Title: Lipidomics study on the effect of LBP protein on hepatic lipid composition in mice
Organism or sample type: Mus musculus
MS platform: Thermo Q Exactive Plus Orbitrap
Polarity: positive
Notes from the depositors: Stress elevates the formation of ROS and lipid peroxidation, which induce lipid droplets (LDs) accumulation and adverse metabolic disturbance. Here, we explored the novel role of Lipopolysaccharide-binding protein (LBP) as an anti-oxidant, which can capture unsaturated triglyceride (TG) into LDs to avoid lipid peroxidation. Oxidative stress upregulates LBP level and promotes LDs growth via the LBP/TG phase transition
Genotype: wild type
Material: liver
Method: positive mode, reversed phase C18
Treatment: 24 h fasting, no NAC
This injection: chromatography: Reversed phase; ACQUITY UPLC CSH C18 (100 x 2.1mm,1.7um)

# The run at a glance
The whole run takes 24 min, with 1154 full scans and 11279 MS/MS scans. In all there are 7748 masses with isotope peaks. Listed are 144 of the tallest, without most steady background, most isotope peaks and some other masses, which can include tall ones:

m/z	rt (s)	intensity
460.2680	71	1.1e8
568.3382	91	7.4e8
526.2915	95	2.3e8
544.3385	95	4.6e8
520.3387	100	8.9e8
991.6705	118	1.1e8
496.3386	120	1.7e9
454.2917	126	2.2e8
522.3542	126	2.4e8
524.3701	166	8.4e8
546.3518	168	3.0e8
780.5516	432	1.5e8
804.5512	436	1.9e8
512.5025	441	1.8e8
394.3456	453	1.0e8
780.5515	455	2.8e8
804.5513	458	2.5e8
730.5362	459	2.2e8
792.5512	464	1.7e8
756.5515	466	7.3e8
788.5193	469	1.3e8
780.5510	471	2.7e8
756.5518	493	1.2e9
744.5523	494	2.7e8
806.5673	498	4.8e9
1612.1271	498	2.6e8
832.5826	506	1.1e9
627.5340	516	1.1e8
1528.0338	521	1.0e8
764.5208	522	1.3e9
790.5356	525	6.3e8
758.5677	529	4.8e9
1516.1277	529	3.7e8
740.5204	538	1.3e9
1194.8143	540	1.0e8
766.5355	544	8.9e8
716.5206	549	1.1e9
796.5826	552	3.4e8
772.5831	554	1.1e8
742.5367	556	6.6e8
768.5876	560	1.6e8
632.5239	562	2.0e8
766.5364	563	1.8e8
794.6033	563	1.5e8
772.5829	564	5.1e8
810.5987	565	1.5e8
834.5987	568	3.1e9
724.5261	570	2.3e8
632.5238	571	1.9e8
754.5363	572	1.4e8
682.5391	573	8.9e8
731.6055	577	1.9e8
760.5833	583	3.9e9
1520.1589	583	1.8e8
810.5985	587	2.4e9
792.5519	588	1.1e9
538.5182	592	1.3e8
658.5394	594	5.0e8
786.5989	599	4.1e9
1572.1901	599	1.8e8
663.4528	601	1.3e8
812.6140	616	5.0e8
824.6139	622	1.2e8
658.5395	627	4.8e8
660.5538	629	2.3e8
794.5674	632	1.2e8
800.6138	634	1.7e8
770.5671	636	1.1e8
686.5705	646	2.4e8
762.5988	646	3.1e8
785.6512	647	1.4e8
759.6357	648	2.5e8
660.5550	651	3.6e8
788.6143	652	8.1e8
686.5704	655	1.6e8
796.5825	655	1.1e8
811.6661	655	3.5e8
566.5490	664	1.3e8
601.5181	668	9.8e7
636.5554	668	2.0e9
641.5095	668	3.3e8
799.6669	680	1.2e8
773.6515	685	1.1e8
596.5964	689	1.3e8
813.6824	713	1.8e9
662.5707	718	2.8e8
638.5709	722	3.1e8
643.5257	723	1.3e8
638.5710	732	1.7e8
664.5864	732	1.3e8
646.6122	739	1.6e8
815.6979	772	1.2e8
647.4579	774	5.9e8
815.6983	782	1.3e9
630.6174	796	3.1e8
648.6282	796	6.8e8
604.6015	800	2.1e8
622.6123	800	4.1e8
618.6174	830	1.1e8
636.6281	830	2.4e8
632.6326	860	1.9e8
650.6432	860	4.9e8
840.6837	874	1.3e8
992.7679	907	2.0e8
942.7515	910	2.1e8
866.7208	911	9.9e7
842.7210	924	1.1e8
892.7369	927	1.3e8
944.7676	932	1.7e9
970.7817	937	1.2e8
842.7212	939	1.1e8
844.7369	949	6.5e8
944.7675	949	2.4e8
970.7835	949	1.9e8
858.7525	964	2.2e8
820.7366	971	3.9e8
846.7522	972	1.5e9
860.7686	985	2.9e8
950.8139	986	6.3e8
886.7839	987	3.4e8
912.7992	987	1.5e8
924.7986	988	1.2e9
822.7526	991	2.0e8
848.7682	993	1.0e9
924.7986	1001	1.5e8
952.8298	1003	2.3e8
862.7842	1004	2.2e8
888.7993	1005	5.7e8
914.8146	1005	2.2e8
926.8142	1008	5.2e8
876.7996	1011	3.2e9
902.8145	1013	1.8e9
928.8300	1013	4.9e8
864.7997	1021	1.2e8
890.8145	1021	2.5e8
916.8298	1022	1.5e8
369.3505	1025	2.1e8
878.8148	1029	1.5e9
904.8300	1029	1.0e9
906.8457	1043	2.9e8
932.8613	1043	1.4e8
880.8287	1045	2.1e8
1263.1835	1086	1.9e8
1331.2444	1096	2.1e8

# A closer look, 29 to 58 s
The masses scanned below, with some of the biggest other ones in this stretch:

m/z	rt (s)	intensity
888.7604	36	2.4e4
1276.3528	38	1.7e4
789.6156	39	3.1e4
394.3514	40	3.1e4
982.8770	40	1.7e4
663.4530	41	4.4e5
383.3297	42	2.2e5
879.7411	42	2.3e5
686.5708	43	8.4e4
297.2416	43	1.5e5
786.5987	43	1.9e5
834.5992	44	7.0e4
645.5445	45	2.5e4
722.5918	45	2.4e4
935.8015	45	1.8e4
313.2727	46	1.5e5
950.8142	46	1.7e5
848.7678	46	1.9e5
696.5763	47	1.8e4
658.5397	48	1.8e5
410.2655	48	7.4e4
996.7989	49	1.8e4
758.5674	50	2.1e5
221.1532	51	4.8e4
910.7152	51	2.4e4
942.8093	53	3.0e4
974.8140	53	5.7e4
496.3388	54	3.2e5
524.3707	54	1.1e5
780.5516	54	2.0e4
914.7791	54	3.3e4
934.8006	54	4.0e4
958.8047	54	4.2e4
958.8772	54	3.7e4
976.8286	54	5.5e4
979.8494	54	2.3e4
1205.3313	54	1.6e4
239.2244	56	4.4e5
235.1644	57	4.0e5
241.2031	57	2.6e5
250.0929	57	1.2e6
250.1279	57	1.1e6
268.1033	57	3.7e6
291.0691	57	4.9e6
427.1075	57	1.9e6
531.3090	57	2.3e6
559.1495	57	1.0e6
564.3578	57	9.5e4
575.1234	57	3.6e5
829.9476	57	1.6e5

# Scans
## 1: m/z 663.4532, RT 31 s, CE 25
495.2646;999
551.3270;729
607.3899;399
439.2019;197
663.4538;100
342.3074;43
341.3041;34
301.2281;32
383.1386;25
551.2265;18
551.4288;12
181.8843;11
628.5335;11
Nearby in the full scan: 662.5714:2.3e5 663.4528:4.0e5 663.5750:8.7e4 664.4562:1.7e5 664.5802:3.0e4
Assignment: Level 2: Tris(2,4-di-tert-butylphenyl)phosphate | C42H63O4P | [M+H]+ | CC(C)(C)c1ccc(OP(=O)(Oc2ccc(C(C)(C)C)cc2C(C)(C)C)Oc2ccc(C(C)(C)C)cc2C(C)(C)C)c(C(C)(C)C)c1.
Peaks:
439.2019 C26H32O4P+
495.2646 C30H40O4P+
551.3270 C34H48O4P+
607.3899 C38H56O4P+ (loss of C4H8)
663.4538 C42H64O4P+ precursor

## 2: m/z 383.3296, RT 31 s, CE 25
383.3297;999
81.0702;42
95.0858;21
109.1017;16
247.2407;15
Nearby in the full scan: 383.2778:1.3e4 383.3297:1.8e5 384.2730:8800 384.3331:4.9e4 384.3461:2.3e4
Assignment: Likely formula C27H42O ([M+H]+, ion C27H43O+). (p = 0.74). Likely class: Steroids and steroid derivatives.
Chance of each structure:
33% 3,5-cholestadien-7-one, CC(C)CCCC(C)C1CCC2C3C(=O)C=C4C=CCCC4(C)C3CCC12C as [M+H]+
11% CC(C)CCCC(C)C1CCC2C3C(C=O)=C4C=CCCC4(C)C3CCC12C as [M+H]+
10% 7-Oxocholesterol, CC(C)CCCC(C)C1CCC2C3C(=O)C=C4CC(O)CCC4(C)C3CCC12C as [M+H-H2O]+
46% other
Peaks:
81.0702 C6H9+
95.0858 C7H11+
109.1017 C8H13+
383.3297 C27H43O+ precursor

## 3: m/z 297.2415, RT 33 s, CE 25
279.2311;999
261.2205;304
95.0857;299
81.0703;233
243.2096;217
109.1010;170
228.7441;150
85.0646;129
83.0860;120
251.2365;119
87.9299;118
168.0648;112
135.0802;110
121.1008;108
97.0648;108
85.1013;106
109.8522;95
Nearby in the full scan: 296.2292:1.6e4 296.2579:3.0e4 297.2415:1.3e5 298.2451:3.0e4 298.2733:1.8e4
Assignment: The ion is C18H33O3+. (p = 1.00).
Peaks:
81.0703 C6H9+
83.0860 C6H11+
85.0646 C5H9O+
85.1013 C6H13+
95.0857 C7H11+
97.0648 C6H9O+
109.1010 C8H13+
121.1008 C9H13+
135.0802 C9H11O+
251.2365 C17H31O+ (loss of CH2O2)
261.2205 C18H29O+ (loss of 2 H2O)
279.2311 C18H31O2+ (loss of H2O)

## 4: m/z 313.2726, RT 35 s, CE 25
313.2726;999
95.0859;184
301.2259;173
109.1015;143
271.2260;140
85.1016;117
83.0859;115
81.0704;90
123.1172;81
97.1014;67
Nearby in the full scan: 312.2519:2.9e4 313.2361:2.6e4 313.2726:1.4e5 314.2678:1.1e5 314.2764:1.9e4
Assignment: The ion is C19H37O3+. (p = 1.00). Likely class: Glycerolipids. Possibly formed in the source.
Peaks:
81.0704 C6H9+
83.0859 C6H11+
85.1016 C6H13+
95.0859 C7H11+
97.1014 C7H13+
109.1015 C8H13+
123.1172 C9H15+
271.2260 C16H31O3+ (loss of C3H6)
313.2726 C19H37O3+ precursor

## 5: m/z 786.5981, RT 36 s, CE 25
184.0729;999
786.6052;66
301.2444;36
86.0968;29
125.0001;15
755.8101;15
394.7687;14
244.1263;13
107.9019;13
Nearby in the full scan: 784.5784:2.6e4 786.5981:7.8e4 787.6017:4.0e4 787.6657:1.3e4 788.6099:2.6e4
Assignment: PC 36:2, C44H84NO8P, [M+H]+; phosphatidylcholine by its class-specific fragments.
Peaks:
184.0729 C5H15NO4P+
786.6052 C44H85NO8P+ precursor

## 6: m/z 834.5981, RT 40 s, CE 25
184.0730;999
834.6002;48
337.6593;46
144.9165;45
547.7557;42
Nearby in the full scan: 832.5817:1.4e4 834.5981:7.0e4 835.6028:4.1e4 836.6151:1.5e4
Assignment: Likely formula C48H84NO8P ([M+H]+, ion C48H85NO8P+). (p = 0.82).
Peaks:
184.0730 C5H15NO4P+
834.6002 C48H85NO8P+ precursor

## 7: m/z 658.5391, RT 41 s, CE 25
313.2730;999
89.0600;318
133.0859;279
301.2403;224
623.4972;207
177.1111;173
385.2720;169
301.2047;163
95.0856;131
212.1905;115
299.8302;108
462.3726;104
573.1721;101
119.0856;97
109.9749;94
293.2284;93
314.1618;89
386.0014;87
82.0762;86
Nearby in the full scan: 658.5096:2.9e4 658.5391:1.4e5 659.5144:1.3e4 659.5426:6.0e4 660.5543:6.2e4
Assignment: The ion is C41H72NO5+. (p = 0.97).
Peaks:
95.0856 C7H11+
119.0856 C9H11+
301.2047 C19H27NO2+•
301.2403 C20H31NO+•
313.2730 C19H37O3+
462.3726 C29H50O4+•

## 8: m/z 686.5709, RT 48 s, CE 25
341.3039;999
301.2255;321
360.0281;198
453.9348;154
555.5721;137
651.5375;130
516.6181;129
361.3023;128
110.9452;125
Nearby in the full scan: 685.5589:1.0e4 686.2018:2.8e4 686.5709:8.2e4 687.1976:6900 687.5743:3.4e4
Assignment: Best ion formula, uncertain: C43H76NO5+.

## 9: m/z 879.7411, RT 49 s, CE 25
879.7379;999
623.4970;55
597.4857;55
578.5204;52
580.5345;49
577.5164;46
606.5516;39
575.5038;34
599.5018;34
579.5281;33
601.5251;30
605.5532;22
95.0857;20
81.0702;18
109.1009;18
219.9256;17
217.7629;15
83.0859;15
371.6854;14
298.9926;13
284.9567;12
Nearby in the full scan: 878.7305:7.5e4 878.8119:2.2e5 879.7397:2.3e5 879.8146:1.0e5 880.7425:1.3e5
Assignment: The ion is C55H100NaO6+. This scan alone may not settle the call.

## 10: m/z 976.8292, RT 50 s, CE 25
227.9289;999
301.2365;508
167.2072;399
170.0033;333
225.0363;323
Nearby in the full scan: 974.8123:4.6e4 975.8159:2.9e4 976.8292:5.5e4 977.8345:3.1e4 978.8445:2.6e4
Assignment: Best ion formula, uncertain: C63H110NO6+. Much of the strong signal is not assigned to this ion.

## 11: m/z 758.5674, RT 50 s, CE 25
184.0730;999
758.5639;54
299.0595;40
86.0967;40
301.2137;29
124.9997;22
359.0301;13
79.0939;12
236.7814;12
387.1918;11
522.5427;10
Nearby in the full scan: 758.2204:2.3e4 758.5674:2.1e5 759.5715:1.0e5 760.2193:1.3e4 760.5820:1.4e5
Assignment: [M+H]+ of PC 34:2, C42H80NO8P (rule-based lipid annotation).
Peaks:
184.0730 C5H15NO4P+
758.5639 C42H81NO8P+ precursor

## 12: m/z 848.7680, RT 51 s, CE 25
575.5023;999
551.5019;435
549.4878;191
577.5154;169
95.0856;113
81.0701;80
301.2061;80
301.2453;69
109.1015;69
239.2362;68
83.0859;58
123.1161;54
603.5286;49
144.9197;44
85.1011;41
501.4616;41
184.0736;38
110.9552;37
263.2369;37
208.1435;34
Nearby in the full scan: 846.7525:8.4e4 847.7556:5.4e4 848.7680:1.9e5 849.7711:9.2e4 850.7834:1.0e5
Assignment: Level 3: TG 50:2 | C53H98O6 | [M+NH4]+. Sum composition; the individual chains are not resolved.
Peaks:
81.0701 C6H9+
83.0859 C6H11+
85.1011 C6H13+
95.0856 C7H11+
109.1015 C8H13+
123.1161 C9H15+
239.2362 C16H31O+
549.4878 C35H65O4+
551.5019 C35H67O4+
575.5023 C37H67O4+

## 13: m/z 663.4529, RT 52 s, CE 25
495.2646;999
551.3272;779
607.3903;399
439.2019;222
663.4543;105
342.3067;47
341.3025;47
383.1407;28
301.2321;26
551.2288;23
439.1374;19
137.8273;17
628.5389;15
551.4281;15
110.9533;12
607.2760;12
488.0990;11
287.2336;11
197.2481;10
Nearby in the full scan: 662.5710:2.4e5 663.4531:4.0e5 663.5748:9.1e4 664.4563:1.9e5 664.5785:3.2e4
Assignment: [M+H]+ of Tris(2,4-di-tert-butylphenyl)phosphate (C42H63O4P); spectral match. O(c1ccc(C(C)(C)C)cc1C(C)(C)C)P(=O)(Oc1ccc(C(C)(C)C)cc1C(C)(C)C)Oc1ccc(C(C)(C)C)cc1C(C)(C)C.
Peaks:
383.1407 C22H24O4P+
439.2019 C26H32O4P+
495.2646 C30H40O4P+
551.3272 C34H48O4P+
607.3903 C38H56O4P+ (loss of C4H8)
663.4543 C42H64O4P+ precursor

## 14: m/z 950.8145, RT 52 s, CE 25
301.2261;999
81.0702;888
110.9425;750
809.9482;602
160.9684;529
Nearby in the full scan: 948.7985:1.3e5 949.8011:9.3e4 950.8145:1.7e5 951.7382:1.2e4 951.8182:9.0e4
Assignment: Best ion formula, uncertain: C61H108NO6+. (p = 0.84).
Peaks:
81.0702 C6H9+

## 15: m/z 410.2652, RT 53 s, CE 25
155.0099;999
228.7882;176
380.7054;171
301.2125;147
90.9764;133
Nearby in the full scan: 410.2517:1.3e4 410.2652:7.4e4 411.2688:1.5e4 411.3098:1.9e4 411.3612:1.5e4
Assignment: Best ion formula, uncertain: C19H41NO6P+. (p = 0.64).
Peaks:
155.0099 C3H8O5P+

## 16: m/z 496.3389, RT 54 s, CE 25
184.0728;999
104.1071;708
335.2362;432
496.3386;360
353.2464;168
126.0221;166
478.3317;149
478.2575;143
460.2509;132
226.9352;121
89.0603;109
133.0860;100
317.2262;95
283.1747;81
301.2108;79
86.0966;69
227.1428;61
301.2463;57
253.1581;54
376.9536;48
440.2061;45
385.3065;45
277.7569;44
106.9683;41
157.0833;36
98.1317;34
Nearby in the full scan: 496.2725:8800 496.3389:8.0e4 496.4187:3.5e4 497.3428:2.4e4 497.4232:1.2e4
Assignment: lysophosphatidylcholine; LPC 16:0; C24H50NO7P; [M+H]+.
Peaks:
86.0966 C5H12N+
104.1071 C5H14NO+
184.0728 C5H15NO4P+
227.1428 C16H19O+
253.1581 C18H21O+
335.2362 C17H36O4P+
353.2464 C17H38O5P+
478.3317 C24H49NO6P+ (loss of H2O)
496.3386 C24H51NO7P+ precursor

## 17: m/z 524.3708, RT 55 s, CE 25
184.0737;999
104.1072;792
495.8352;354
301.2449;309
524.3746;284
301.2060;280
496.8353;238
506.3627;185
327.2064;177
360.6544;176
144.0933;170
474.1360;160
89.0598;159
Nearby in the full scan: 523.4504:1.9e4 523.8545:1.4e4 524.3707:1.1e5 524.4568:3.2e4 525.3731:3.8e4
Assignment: Lipid: LPC 18:0 (C26H54NO7P, [M+H]+).
Peaks:
104.1072 C5H14NO+
184.0737 C5H15NO4P+
506.3627 C26H53NO6P+ (loss of H2O)
524.3746 C26H55NO7P+ precursor

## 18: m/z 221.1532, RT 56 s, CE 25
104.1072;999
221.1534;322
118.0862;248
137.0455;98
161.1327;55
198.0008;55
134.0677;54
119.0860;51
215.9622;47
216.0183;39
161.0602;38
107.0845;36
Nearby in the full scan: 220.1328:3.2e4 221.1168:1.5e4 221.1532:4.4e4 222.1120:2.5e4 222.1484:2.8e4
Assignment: Best ion formula, uncertain: C14H21O2+. The call may need more than this one scan. Much of the strong signal is not assigned to this ion.

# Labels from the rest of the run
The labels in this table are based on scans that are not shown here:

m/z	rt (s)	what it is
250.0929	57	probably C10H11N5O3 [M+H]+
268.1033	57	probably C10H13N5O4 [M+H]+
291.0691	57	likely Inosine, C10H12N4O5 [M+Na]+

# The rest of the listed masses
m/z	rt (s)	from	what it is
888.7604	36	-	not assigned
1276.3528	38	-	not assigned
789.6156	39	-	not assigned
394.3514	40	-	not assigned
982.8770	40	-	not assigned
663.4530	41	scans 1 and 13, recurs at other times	putatively Tris(2,4-di-tert-butylphenyl)phosphate, C42H63O4P [M+H]+, usually a lab contaminant (perhaps background, or a peak's tail)
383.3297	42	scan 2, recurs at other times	probably C27H42O [M+H]+ (perhaps background, or a peak's tail)
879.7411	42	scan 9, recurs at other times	probably C55H100NaO6+ (perhaps background, or a peak's tail)
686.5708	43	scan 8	tentatively C43H76NO5+
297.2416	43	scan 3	C18H33O3+
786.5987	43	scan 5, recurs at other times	PC 36:2, C44H84NO8P [M+H]+ (perhaps background, or a peak's tail)
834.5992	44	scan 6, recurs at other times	probably C48H84NO8P [M+H]+ (perhaps background, or a peak's tail)
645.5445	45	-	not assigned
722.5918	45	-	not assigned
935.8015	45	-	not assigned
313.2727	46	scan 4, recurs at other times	C19H37O3+ (perhaps background, or a peak's tail)
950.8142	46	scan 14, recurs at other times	tentatively C61H108NO6+ (perhaps background, or a peak's tail)
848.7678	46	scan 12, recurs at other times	TG 50:2, C53H98O6 [M+NH4]+ (perhaps background, or a peak's tail)
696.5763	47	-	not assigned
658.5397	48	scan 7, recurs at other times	C41H72NO5+ (perhaps background, or a peak's tail)
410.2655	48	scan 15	tentatively C19H41NO6P+
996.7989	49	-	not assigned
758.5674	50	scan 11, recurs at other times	PC 34:2, C42H80NO8P [M+H]+ (perhaps background, or a peak's tail)
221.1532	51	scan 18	tentatively C14H21O2+ (the spectrum may be mixed)
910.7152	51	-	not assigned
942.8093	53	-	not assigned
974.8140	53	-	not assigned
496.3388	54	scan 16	LPC 16:0, C24H50NO7P [M+H]+
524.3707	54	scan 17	LPC 18:0, C26H54NO7P [M+H]+
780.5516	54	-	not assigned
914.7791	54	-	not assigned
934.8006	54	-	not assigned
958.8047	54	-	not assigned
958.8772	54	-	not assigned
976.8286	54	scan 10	tentatively C63H110NO6+ (the spectrum may be mixed)
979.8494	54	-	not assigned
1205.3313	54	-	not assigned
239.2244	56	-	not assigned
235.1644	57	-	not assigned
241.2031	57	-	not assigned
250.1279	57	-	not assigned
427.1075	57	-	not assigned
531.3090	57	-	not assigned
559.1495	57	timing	probably [2M+Na]+ of the molecule that gives 291.0691 (likely Inosine)
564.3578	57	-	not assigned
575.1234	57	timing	probably [2M+K]+ of the molecule that gives 291.0691 (likely Inosine)
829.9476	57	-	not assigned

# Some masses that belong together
- At 57 s, 3 masses probably come from one molecule, likely Inosine (C10H12N4O5): 291.0691 [M+Na]+, 559.1495 [2M+Na]+ and 575.1234 [2M+K]+.